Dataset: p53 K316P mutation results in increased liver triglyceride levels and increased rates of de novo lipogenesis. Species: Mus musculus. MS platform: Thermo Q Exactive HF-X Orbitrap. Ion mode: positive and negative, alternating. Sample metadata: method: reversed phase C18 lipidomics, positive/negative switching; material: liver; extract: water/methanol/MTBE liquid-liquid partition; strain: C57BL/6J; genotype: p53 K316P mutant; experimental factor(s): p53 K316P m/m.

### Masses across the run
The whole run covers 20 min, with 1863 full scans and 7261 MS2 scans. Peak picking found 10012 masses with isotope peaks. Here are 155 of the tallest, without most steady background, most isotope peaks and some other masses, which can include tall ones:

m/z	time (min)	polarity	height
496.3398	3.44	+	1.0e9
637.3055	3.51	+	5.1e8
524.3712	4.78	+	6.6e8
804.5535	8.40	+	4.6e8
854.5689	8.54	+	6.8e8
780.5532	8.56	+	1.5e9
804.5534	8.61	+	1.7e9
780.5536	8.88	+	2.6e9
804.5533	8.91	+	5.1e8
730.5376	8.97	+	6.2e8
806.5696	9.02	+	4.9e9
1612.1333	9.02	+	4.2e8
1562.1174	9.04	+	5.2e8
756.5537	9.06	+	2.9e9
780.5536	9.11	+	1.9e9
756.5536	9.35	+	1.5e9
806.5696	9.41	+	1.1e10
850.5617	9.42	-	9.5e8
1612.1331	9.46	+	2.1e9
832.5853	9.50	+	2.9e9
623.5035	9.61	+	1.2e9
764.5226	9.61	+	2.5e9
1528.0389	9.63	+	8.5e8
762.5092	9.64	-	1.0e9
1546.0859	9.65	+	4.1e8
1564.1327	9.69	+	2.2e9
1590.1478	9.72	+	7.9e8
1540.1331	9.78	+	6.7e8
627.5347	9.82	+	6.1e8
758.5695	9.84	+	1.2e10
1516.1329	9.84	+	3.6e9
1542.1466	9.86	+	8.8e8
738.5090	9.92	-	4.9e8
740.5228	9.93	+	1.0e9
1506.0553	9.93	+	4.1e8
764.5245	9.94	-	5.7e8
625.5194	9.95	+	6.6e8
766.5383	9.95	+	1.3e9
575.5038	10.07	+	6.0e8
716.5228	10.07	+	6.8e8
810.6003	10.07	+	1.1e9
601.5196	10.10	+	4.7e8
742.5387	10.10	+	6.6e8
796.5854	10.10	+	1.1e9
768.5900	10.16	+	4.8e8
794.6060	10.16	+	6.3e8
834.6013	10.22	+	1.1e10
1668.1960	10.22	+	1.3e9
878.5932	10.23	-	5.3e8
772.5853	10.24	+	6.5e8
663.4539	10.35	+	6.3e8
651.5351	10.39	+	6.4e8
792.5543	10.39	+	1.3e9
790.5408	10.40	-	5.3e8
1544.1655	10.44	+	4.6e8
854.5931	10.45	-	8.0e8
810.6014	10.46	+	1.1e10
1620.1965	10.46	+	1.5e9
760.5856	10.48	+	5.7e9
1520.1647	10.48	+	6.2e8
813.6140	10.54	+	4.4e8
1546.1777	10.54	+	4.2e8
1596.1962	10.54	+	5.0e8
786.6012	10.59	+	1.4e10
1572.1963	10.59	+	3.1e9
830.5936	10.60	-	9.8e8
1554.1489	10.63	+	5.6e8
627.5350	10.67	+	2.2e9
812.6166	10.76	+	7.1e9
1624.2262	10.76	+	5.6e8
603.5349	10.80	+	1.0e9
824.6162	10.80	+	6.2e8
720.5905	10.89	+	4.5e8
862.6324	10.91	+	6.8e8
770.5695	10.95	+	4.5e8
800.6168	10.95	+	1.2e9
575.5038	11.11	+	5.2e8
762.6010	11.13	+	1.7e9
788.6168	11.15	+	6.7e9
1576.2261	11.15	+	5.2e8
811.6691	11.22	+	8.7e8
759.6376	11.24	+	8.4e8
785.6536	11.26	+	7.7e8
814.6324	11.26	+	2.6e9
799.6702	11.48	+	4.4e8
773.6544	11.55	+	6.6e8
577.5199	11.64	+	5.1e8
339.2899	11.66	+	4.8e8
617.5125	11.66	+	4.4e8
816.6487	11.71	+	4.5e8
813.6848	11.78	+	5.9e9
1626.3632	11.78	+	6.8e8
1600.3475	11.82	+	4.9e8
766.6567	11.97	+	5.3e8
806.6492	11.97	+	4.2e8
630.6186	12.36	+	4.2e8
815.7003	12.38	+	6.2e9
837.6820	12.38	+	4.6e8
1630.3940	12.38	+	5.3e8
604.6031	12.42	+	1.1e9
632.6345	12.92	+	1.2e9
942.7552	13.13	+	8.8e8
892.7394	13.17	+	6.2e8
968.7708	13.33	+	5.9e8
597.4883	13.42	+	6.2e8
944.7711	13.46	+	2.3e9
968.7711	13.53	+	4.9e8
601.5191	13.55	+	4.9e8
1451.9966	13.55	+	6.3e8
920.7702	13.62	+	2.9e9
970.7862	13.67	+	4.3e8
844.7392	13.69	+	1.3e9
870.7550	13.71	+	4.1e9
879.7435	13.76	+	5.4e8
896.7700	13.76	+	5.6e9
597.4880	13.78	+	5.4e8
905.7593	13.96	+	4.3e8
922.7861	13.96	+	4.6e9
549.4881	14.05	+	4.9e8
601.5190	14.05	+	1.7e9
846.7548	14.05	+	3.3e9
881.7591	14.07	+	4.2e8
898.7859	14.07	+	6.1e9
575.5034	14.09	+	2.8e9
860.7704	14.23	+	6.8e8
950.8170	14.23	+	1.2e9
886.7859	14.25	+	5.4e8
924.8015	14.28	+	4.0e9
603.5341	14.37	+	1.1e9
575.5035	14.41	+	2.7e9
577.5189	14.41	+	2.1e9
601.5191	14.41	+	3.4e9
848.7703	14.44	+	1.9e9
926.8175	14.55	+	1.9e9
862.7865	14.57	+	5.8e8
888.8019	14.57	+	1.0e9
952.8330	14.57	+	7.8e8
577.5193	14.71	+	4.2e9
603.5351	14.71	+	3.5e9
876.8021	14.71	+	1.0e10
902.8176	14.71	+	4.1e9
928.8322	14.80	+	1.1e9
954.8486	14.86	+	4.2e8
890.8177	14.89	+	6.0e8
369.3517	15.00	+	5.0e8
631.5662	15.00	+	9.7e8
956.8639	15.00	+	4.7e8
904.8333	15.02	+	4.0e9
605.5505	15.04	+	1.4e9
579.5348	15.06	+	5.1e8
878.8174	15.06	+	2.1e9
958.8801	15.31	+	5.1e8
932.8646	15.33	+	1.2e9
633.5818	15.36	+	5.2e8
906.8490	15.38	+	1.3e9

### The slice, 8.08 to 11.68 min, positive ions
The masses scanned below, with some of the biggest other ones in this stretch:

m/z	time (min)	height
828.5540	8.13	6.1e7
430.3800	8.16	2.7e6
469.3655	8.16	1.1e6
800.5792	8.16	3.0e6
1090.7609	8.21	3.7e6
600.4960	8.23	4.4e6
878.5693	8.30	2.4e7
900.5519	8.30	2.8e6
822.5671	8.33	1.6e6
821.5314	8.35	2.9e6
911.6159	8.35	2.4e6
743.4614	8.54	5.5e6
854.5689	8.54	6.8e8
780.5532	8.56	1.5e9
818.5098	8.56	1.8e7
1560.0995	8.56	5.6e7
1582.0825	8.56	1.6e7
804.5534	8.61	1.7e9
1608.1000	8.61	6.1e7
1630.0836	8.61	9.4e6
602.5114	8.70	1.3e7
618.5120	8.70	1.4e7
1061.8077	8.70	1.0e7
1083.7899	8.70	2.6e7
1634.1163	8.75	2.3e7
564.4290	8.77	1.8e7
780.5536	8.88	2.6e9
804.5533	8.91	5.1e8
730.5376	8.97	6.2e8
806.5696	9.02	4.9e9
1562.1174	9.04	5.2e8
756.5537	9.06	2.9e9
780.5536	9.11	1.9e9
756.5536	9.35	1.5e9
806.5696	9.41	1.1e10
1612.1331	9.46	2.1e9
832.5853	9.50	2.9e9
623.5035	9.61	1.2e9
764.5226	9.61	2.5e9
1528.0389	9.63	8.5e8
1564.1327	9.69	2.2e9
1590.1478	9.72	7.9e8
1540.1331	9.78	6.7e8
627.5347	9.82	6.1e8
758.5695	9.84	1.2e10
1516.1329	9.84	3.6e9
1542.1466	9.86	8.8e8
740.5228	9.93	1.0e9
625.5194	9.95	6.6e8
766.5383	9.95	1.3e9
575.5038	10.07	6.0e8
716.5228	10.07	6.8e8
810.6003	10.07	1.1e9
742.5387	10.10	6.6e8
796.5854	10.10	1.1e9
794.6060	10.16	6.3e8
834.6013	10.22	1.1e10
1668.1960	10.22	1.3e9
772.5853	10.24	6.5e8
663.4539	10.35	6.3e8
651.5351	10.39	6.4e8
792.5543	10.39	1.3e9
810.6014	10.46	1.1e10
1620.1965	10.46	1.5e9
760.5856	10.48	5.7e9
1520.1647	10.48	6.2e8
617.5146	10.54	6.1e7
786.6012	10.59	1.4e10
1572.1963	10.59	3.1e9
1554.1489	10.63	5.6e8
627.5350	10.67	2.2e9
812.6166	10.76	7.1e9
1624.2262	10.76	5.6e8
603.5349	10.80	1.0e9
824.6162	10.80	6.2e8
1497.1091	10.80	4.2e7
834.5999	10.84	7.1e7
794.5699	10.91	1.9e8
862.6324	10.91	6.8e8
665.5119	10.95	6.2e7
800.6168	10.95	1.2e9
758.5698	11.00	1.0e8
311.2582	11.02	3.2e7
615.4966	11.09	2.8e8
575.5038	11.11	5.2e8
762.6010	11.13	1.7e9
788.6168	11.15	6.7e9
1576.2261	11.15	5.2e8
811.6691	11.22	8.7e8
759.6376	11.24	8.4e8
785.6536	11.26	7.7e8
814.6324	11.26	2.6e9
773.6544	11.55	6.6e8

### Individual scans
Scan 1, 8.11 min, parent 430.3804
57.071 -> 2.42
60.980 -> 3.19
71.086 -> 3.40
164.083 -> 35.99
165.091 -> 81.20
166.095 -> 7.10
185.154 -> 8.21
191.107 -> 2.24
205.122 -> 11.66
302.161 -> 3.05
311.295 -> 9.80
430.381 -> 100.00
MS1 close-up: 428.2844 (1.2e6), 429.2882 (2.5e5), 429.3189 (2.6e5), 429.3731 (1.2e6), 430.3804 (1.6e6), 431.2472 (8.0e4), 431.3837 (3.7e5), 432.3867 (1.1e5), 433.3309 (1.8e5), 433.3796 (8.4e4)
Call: Formula candidates: C25H53NO2P+ 0.12. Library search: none.

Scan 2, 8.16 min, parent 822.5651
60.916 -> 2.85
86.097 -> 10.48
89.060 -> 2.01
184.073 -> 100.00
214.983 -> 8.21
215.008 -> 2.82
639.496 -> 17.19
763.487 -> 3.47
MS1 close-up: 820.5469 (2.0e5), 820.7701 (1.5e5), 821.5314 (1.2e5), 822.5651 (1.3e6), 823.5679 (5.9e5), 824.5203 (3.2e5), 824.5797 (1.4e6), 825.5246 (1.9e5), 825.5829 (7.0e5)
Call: Ion C46H81NO9P+, likely [M+H]+ of C46H80NO9P; structure open. (p = 0.86).
Assigned peaks: 184.073 C5H15NO4P+; 86.097 C5H12N+

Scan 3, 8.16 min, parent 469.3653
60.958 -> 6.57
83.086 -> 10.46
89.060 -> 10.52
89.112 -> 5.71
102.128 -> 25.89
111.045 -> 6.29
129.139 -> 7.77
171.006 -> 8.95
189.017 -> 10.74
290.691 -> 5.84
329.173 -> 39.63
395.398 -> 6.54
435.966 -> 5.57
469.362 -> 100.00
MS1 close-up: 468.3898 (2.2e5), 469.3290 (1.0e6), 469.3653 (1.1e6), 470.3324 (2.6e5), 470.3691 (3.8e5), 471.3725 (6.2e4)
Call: Small ions: 129.139 C7H17N2+, 111.045 C6H7O2+, 102.128 C6H16N+, 89.060 C4H9O2+, 83.086 C6H11+. No formula scored well. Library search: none.

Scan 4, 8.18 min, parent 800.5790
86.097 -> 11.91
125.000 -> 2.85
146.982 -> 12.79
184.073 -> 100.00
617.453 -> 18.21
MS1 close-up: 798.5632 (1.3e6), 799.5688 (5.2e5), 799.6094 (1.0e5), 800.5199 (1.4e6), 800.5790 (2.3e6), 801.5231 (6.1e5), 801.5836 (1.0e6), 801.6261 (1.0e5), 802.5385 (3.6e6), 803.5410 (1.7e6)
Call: Ion C44H83NO9P+, likely [M+H]+ of C44H82NO9P; structure open. (p = 0.74).
Assigned peaks: 617.453 C34H66O7P+; 184.073 C5H15NO4P+; 86.097 C5H12N+

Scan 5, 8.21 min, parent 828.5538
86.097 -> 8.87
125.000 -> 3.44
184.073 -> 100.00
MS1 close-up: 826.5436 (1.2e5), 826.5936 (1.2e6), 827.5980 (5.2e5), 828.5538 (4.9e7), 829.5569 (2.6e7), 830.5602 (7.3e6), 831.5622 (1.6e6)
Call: Likely the lipid PC 40:9 (C48H78NO8P, [M+H]+). (p = 0.88).
Assigned peaks: 184.073 C5H15NO4P+; 86.097 C5H12N+

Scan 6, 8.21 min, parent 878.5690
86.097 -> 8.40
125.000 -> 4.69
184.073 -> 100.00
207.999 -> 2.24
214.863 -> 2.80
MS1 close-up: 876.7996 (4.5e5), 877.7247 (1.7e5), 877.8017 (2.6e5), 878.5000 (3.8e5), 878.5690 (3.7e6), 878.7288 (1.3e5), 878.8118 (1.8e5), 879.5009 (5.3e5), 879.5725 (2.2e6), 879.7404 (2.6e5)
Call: Fragments are those of a phosphatidylcholine. Mass fits PC 44:12, C52H80NO8P, as [M+H]+. Sum composition; the individual chains are not resolved.
Assigned peaks: 184.073 C5H15NO4P+; 125.000 C2H6O4P+; 86.097 C5H12N+

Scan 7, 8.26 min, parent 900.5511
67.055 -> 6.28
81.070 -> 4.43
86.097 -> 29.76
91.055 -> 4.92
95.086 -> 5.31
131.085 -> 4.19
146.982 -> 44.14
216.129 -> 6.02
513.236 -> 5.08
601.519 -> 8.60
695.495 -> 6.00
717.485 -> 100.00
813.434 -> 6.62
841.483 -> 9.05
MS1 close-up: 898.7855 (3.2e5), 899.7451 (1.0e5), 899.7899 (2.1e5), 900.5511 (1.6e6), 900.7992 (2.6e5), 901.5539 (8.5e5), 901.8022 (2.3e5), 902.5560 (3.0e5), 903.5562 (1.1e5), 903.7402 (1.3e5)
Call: Appears at about the same time as scan 6, and together they fit one molecule, C52H80NO8P, as [M+H]+ there and [M+Na]+ here. Likely the lipid PC 44:12 (C52H80NO8P, [M+Na]+). (p = 0.73).
Assigned peaks: 841.483 C49H71NaO8P+; 146.982 C2H5NaO4P+; 131.085 C10H11+; 95.086 C7H11+; 91.055 C7H7+; 86.097 C5H12N+; 81.070 C6H9+; 67.055 C5H7+

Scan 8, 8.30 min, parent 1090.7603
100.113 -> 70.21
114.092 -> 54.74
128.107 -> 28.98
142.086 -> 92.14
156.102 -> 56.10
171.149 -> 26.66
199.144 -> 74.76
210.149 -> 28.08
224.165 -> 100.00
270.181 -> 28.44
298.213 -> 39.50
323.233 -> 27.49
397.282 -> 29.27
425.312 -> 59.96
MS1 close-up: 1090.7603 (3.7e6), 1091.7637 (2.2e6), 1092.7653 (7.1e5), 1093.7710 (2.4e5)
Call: Ion C55H100N11O11+, likely [M+H]+ of C55H99N11O11; structure open. (p = 0.78).
Assigned peaks: 323.233 C18H31N2O3+; 224.165 C13H22NO2+; 199.144 C10H19N2O2+; 171.149 C9H19N2O+; 156.102 C8H14NO2+; 142.086 C7H12NO2+; 128.107 C7H14NO+; 114.092 C6H12NO+; 100.113 C6H14N+
Candidates for C55H99N11O11 [M+H]+, with the chance of each: CCC1NC(=O)CN(C)C(=O)C(C(C)C)N(C)C(=O)C(CC(C)C)N(C)C(=O)C(CC(C)C)N(C)C(=O)C(C)NC(=O)C(C)NC(=O)C(CC(C)C)N(C)C(=O)C(C(C)C)NC(=O)C(CC(C)C)N(C)C(=O)CN(C)C1=O (0.17); none of these (0.83)

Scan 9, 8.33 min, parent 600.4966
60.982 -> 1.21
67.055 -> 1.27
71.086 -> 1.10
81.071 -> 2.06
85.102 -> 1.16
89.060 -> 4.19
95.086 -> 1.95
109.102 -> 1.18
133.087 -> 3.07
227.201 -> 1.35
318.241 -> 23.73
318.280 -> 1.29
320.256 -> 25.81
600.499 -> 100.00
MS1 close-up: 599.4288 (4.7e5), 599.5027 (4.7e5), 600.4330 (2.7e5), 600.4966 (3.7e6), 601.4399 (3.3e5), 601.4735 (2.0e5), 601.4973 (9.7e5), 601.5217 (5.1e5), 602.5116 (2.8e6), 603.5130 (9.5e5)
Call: Small ions: 133.087 C6H13O3+, 95.086 C7H11+, 89.060 C4H9O2+, 81.071 C6H9+. No formula scored well. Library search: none.

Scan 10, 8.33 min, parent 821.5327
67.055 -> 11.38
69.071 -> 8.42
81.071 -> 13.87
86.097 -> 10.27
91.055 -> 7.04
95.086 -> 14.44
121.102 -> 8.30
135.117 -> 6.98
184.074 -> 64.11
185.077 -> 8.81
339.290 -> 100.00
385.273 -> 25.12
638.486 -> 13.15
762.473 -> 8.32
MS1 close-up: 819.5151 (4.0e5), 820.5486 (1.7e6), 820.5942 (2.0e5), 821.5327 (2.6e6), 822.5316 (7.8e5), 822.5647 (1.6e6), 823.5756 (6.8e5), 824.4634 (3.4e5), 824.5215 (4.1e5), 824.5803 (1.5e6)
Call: Small ions: 135.117 C10H15+, 121.102 C9H13+, 95.086 C7H11+, 91.055 C7H7+, 86.097 C5H12N+, 81.071 C6H9+, 69.071 C5H9+, 67.055 C5H7+. No formula scored well. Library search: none.

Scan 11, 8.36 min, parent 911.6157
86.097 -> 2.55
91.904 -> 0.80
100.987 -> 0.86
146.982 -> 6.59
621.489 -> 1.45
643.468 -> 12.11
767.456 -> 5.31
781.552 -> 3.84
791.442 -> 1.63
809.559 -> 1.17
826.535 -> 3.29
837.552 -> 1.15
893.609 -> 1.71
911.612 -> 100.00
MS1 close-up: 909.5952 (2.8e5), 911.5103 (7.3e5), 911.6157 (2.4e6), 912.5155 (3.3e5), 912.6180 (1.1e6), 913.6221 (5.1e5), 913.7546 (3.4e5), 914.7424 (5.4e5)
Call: Losses from the precursor: H2O to 893.609. Small ions: 86.097 C5H12N+. No formula scored well. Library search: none.

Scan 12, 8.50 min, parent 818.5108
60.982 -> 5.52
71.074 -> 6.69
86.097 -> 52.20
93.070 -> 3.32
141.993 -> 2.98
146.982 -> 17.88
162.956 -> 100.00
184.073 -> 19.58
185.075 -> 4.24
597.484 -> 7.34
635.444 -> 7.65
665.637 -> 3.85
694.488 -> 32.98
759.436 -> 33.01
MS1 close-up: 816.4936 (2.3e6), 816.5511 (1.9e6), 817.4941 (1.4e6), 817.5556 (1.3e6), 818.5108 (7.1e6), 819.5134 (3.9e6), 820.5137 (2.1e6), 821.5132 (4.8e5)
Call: Likely the lipid PC 36:5 (C44H78NO8P, [M+K]+). This ion alone may not settle the call. (p = 0.88).
Assigned peaks: 759.436 C41H69KO8P+; 694.488 C42H72KO3P+•; 162.956 C2H5KO4P+; 86.097 C5H12N+

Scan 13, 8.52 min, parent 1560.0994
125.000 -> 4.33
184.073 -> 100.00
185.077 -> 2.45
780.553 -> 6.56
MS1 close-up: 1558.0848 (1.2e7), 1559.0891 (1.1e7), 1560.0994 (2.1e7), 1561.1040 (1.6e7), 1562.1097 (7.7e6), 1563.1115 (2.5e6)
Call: [2M+H]+ of PC 36:5, C44H78NO8P. This ion alone may not settle the call. (p = 0.92).
Assigned peaks: 184.073 C5H15NO4P+; 125.000 C2H6O4P+

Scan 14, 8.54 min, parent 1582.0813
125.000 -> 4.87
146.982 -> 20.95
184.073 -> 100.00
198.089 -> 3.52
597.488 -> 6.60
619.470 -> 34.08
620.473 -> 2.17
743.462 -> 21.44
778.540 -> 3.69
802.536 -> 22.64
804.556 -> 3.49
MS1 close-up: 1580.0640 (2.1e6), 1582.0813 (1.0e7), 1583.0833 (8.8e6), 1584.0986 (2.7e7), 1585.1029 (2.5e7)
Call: Comes out with scan 12, and the two masses fit one molecule, C44H78NO8P, as [M+K]+ there and [2M+Na]+ here. [2M+Na]+ of PC 36:5, C44H78NO8P. This ion alone may not settle the call. (p = 0.93).
Assigned peaks: 146.982 C2H5NaO4P+

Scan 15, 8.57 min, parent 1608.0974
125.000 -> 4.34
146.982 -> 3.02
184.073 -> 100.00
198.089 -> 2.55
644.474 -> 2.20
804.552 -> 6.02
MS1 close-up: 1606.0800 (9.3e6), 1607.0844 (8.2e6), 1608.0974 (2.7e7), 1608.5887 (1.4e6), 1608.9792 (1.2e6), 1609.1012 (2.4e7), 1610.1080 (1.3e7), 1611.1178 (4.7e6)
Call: [2M+H]+ of PC 38:7, C46H78NO8P. This ion alone may not settle the call. (p = 0.92).
Assigned peaks: 184.073 C5H15NO4P+; 125.000 C2H6O4P+

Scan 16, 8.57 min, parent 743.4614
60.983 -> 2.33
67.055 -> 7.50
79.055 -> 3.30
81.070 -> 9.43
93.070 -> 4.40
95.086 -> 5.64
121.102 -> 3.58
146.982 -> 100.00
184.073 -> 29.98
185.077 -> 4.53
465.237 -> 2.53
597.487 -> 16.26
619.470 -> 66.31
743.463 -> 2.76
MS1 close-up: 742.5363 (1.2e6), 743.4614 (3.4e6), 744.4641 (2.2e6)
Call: Ion formula probably C41H69NaO8P+. This ion alone may not settle the call. (p = 0.74).
Assigned peaks: 743.463 C41H69NaO8P+ (precursor); 619.470 C39H64NaO4+; 146.982 C2H5NaO4P+; 95.086 C7H11+; 93.070 C7H9+; 81.070 C6H9+; 67.055 C5H7+

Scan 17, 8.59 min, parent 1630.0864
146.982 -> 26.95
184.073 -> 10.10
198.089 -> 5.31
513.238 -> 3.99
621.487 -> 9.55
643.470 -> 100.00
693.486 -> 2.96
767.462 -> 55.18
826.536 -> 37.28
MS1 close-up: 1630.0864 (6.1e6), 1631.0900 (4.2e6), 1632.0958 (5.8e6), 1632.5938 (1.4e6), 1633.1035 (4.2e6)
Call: Elutes with scan 15, and together they fit one molecule, C46H78NO8P, as [2M+H]+ there and [2M+Na]+ here. So this ion is probably C92H156N2NaO16P2+.

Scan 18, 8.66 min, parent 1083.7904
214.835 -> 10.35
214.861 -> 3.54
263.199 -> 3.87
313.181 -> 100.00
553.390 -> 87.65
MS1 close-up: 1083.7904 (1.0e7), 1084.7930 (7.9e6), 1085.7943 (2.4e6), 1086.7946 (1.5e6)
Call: [2M+Na]+ of C30H58O5S; probably CCCCCCCCCCCCOC(=O)CCSCCC(=O)OCCCCCCC(O)CCCCC or a near isomer. This ion alone may not settle the call. (p = 0.79)

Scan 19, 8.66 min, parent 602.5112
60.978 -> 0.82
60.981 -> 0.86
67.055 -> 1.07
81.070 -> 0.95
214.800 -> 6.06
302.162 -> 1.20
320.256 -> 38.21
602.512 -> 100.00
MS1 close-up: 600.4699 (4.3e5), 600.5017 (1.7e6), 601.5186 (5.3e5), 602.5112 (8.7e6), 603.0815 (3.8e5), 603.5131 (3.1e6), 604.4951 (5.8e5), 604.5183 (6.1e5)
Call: Formula candidates: C33H68N3O6+ 0.13. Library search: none.

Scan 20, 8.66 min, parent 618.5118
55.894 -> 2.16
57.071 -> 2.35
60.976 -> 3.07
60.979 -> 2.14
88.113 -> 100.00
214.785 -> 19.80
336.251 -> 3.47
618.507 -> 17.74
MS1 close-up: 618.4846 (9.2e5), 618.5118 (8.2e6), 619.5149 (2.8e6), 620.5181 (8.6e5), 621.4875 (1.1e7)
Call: Small ions: 88.113 C5H14N+. Formula candidates: C38H68NO5+ 0.10. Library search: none.

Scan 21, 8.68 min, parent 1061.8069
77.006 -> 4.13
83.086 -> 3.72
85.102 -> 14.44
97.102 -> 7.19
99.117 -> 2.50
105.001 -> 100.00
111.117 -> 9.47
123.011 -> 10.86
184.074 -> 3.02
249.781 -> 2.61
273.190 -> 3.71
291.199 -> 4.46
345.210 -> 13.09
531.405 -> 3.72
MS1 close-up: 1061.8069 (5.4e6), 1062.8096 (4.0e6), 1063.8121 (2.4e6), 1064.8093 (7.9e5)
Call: Comes out with scan 18, and the two masses fit one molecule, C30H58O5S, as [2M+Na]+ there and [2M+H]+ here. So this ion is probably C60H117O10S2+.
Assigned peaks: 345.210 C18H33O4S+; 291.199 C15H31O3S+; 123.011 C3H7O3S+; 111.117 C8H15+; 105.001 C3H5O2S+; 97.102 C7H13+; 85.102 C6H13+; 77.006 C2H5OS+

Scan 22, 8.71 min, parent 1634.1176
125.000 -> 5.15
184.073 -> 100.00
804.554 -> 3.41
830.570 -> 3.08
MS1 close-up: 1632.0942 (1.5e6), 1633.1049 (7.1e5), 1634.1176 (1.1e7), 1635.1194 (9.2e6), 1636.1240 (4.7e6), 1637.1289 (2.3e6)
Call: Tentatively the lipid PC 38:6 (C46H80NO8P, [2M+Na]+). This ion alone may not settle the call. (p = 0.62)

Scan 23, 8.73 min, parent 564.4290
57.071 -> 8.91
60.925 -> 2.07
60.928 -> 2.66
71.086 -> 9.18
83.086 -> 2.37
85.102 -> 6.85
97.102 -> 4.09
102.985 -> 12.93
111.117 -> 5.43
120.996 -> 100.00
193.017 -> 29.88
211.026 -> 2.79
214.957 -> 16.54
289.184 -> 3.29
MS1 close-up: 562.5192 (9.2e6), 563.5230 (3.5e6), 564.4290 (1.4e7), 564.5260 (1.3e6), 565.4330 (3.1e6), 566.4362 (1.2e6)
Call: Ion C30H62NO6S+, likely [M+NH4]+ of C30H58O6S; structure open. (p = 0.81).
Assigned peaks: 193.017 C6H9O5S+; 120.996 C3H5O3S+; 111.117 C8H15+; 102.985 C3H3O2S+; 97.102 C7H13+; 85.102 C6H13+; 71.086 C5H11+; 57.071 C4H9+
Candidates for C30H58O6S [M+NH4]+, with the chance of each: Propanoic acid, 3,3'-sulfonylbis-, didodecyl ester, CCCCCCCCCCCCOC(=O)CCS(=O)(=O)CCC(=O)OCCCCCCCCCCCC (0.46); none of these (0.54)

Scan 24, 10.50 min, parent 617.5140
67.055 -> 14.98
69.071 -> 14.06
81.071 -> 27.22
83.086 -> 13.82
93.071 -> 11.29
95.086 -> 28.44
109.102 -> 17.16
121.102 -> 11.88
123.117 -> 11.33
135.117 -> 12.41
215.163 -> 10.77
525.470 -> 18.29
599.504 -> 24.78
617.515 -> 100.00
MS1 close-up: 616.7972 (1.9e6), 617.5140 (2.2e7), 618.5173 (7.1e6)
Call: Ion formula probably C39H69O5+.
Assigned peaks: 617.515 C39H69O5+ (precursor); 599.504 C39H67O4+; 525.470 C36H61O2+; 135.117 C10H15+; 123.117 C9H15+; 121.102 C9H13+; 109.102 C8H13+; 95.086 C7H11+; 93.071 C7H9+; 83.086 C6H11+; 81.071 C6H9+; 69.071 C5H9+; 67.055 C5H7+

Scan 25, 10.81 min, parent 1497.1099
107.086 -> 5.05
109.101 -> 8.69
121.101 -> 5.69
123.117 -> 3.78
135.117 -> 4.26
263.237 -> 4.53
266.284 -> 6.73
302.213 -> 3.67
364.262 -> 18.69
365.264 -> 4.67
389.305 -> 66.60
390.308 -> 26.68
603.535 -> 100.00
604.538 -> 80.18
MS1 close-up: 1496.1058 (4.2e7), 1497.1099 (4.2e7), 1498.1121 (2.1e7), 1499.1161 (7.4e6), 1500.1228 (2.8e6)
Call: Small ions: 121.101 C9H13+, 109.101 C8H13+, 107.086 C8H11+. No formula scored well. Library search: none.

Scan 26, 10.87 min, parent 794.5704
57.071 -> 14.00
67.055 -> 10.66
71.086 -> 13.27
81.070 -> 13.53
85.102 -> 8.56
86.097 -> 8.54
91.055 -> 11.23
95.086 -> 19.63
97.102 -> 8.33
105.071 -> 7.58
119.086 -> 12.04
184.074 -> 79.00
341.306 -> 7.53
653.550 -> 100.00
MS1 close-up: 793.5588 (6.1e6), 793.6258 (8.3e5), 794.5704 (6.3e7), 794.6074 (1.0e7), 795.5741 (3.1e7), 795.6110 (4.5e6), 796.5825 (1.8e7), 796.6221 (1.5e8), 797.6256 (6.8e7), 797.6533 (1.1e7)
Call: The ion is C45H81NO8P+. (p = 0.95).
Assigned peaks: 341.306 C21H41O3+; 184.074 C5H15NO4P+; 119.086 C9H11+; 105.071 C8H9+; 97.102 C7H13+; 95.086 C7H11+; 91.055 C7H7+; 86.097 C5H12N+; 85.102 C6H13+; 81.070 C6H9+; 71.086 C5H11+; 67.055 C5H7+; 57.071 C4H9+

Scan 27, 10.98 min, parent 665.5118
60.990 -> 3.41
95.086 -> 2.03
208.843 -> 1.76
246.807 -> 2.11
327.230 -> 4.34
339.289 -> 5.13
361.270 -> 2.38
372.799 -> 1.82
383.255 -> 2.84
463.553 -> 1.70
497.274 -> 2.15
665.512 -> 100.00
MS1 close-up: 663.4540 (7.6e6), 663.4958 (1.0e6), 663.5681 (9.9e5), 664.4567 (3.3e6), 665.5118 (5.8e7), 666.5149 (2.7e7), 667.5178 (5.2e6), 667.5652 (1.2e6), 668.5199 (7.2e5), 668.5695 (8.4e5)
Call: The ion is C41H70NaO5+. This ion alone may not settle the call.

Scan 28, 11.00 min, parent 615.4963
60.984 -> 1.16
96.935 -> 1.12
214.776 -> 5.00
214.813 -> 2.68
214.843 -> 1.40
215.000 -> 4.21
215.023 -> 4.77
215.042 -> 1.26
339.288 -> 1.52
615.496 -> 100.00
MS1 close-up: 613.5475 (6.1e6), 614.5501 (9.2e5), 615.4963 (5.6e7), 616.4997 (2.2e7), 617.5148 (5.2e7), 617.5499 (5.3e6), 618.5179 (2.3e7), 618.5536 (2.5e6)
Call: Ion formula probably C37H68NaO5+. This scan alone may not settle the call.

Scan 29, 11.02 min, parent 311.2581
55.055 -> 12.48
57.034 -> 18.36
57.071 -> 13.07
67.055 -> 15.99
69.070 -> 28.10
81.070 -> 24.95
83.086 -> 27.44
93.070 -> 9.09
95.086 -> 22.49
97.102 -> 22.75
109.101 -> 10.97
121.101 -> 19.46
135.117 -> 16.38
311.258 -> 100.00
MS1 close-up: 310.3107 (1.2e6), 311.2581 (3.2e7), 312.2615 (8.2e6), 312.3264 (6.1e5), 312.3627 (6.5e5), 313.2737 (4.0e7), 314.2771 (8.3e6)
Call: Tentatively the lipid MG 16:1 (C19H36O4, [M+H-H2O]+). (p = 0.53).
Assigned peaks: 311.258 C19H35O3+ (precursor); 135.117 C10H15+; 121.101 C9H13+; 109.101 C8H13+; 97.102 C7H13+; 95.086 C7H11+; 93.070 C7H9+; 83.086 C6H11+; 81.070 C6H9+; 69.070 C5H9+; 67.055 C5H7+; 57.071 C4H9+; 57.034 C3H5O+; 55.055 C4H7+

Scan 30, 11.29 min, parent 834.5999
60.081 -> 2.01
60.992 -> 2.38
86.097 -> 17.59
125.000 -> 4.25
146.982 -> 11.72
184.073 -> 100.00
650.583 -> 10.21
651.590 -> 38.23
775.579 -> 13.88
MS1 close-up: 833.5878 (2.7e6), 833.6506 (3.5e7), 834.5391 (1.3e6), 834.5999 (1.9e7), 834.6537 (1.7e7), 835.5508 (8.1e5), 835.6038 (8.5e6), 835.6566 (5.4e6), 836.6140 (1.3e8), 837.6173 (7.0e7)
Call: Likely the lipid PC 40:6 (C48H84NO8P, [M+H]+). (p = 0.77) The spectrum may be mixed.
Assigned peaks: 184.073 C5H15NO4P+; 125.000 C2H6O4P+; 86.097 C5H12N+

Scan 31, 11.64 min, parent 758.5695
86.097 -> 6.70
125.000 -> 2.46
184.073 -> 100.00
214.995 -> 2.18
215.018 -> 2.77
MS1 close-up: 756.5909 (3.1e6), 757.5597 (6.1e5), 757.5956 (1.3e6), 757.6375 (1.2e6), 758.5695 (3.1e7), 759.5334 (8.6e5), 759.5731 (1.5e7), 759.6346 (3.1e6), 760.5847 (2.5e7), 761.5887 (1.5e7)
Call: Lipid: PC 34:2 (C42H80NO8P, [M+H]+).
Assigned peaks: 184.073 C5H15NO4P+; 86.097 C5H12N+

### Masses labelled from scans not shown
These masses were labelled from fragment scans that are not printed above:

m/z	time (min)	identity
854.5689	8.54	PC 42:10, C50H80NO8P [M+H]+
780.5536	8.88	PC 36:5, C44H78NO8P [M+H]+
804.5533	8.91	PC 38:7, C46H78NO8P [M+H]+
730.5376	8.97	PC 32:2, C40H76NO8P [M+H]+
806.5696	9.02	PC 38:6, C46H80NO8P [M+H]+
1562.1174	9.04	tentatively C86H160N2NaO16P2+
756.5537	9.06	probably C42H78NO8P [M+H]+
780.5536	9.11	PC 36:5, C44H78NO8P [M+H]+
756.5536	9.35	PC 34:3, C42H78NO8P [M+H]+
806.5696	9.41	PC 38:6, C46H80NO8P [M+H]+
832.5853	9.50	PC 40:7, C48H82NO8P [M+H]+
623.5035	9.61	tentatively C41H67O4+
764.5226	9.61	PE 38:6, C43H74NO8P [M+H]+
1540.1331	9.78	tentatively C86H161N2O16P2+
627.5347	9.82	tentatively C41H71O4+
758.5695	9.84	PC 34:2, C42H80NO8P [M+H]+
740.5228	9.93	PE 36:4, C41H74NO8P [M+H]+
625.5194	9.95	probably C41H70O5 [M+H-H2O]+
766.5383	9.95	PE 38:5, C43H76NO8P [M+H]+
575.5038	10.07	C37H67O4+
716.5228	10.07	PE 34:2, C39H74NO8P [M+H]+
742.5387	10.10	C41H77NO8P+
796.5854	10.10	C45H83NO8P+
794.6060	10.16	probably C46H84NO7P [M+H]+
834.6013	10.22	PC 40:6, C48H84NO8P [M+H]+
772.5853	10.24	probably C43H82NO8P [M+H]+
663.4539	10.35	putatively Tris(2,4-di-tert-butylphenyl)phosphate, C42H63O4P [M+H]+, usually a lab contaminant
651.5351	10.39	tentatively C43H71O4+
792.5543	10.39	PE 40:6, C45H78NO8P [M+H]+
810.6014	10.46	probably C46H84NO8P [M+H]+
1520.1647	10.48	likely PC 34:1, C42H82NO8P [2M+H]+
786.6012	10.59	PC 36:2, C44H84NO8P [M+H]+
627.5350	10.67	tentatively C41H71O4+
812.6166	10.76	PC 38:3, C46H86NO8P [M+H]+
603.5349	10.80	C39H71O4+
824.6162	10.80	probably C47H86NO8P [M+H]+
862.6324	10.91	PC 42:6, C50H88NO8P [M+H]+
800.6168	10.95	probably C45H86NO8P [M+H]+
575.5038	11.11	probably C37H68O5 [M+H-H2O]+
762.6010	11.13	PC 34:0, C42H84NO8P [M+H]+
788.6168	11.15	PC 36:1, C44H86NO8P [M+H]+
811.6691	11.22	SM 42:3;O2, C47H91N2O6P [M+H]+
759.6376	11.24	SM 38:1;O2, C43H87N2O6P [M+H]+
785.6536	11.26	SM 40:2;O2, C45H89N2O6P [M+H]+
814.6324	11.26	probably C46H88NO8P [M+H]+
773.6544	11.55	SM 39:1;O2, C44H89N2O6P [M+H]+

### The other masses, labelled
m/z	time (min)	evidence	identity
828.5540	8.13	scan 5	likely PC 40:9, C48H78NO8P [M+H]+
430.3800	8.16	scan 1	unlabelled
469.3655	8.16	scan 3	unlabelled
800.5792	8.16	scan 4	probably C44H82NO9P [M+H]+
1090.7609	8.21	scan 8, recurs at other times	probably C55H99N11O11 [M+H]+ (perhaps background, or a peak's tail)
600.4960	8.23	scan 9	unlabelled
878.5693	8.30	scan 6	PC 44:12, C52H80NO8P [M+H]+
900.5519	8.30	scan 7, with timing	probably [M+Na]+ of the molecule that gives 878.5693 (PC 44:12)
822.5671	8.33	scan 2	probably C46H80NO9P [M+H]+
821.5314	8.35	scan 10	unlabelled
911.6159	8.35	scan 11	unlabelled
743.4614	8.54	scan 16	tentatively C41H69NaO8P+
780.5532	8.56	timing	probably [M+H]+ of the molecule that gives 818.5098 (likely PC 36:5)
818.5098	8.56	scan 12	likely PC 36:5, C44H78NO8P [M+K]+
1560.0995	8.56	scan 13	likely PC 36:5, C44H78NO8P [2M+H]+
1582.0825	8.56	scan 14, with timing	probably [2M+Na]+ of the molecule that gives 818.5098 (likely PC 36:5)
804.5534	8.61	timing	probably [M+H]+ of the molecule that gives 1608.1000 (likely PC 38:7)
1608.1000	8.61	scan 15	likely PC 38:7, C46H78NO8P [2M+H]+
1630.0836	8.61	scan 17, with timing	probably [2M+Na]+ of the molecule that gives 1608.1000 (likely PC 38:7)
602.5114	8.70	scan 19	unlabelled
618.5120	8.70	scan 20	unlabelled
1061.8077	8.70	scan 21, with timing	probably [2M+H]+ of the molecule that gives 1083.7899 (likely CCCCCCCCCCCCOC(=O)CCSCCC(=O)OCCCCCCC(O)CCCCC or an isomer), usually a lab contaminant
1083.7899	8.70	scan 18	likely CCCCCCCCCCCCOC(=O)CCSCCC(=O)OCCCCCCC(O)CCCCC or an isomer, C30H58O5S [2M+Na]+, usually a lab contaminant
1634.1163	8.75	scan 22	tentatively PC 38:6, C46H80NO8P [2M+Na]+
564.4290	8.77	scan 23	probably C30H58O6S [M+NH4]+
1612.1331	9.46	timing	probably [2M+H]+ of the molecule that gives 806.5696 (PC 38:6)
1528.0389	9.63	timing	probably [2M+H]+ of the molecule that gives 764.5226 (PE 38:6)
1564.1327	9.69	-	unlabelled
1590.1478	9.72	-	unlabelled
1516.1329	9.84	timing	probably [2M+H]+ of the molecule that gives 758.5695 (PC 34:2)
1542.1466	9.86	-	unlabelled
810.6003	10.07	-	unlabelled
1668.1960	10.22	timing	probably [2M+H]+ of the molecule that gives 834.6013 (PC 40:6)
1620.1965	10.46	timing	probably [2M+H]+ of the molecule that gives 810.6014 (C46H84NO8P)
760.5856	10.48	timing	probably [M+H]+ of the molecule that gives 1520.1647 (likely PC 34:1)
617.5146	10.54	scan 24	tentatively C39H69O5+
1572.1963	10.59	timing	probably [2M+H]+ of the molecule that gives 786.6012 (PC 36:2)
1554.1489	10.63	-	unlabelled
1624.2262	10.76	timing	probably [2M+H]+ of the molecule that gives 812.6166 (PC 38:3)
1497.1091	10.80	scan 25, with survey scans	probably an isotope peak of 1496.1056
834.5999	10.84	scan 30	likely PC 40:6, C48H84NO8P [M+H]+ (the spectrum may be mixed)
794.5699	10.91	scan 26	C45H81NO8P+
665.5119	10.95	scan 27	probably C41H70NaO5+
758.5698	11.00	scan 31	PC 34:2, C42H80NO8P [M+H]+
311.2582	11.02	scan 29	tentatively MG 16:1, C19H36O4 [M+H-H2O]+
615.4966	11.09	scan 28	tentatively C37H68NaO5+
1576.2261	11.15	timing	probably [2M+H]+ of the molecule that gives 788.6168 (PC 36:1)

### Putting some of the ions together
- At 8.30 min, 2 masses probably come from one molecule, PC 44:12 (C52H80NO8P): 878.5693 [M+H]+ and 900.5519 [M+Na]+.
- At 8.56 min, 3 masses probably come from one molecule, likely PC 36:5 (C44H78NO8P): 818.5098 [M+K]+, 780.5532 [M+H]+ and 1582.0825 [2M+Na]+.
- At 8.61 min, 3 masses probably come from one molecule, likely PC 38:7 (C46H78NO8P): 1608.1000 [2M+H]+, 804.5534 [M+H]+ and 1630.0836 [2M+Na]+.
- At 8.70 min, 2 masses probably come from one molecule, likely CCCCCCCCCCCCOC(=O)CCSCCC(=O)OCCCCCCC(O)CCCCC or an isomer (C30H58O5S), usually a lab contaminant: 1083.7899 [2M+Na]+ and 1061.8077 [2M+H]+.
- At 9.41 min, 2 masses probably come from one molecule, PC 38:6 (C46H80NO8P): 806.5696 [M+H]+ and 1612.1331 [2M+H]+.
- At 9.61 min, 2 masses probably come from one molecule, PE 38:6 (C43H74NO8P): 764.5226 [M+H]+ and 1528.0389 [2M+H]+.
- At 9.84 min, 2 masses probably come from one molecule, PC 34:2 (C42H80NO8P): 758.5695 [M+H]+ and 1516.1329 [2M+H]+.
- At 10.22 min, 2 masses probably come from one molecule, PC 40:6 (C48H84NO8P): 834.6013 [M+H]+ and 1668.1960 [2M+H]+.
- At 10.46 min, 2 masses probably come from one molecule, C46H84NO8P: 810.6014 [M+H]+ and 1620.1965 [2M+H]+.
- At 10.48 min, 2 masses probably come from one molecule, likely PC 34:1 (C42H82NO8P): 1520.1647 [2M+H]+ and 760.5856 [M+H]+.
- At 10.59 min, 2 masses probably come from one molecule, PC 36:2 (C44H84NO8P): 786.6012 [M+H]+ and 1572.1963 [2M+H]+.
- At 10.76 min, 2 masses probably come from one molecule, PC 38:3 (C46H86NO8P): 812.6166 [M+H]+ and 1624.2262 [2M+H]+.
- At 11.15 min, 2 masses probably come from one molecule, PC 36:1 (C44H86NO8P): 788.6168 [M+H]+ and 1576.2261 [2M+H]+.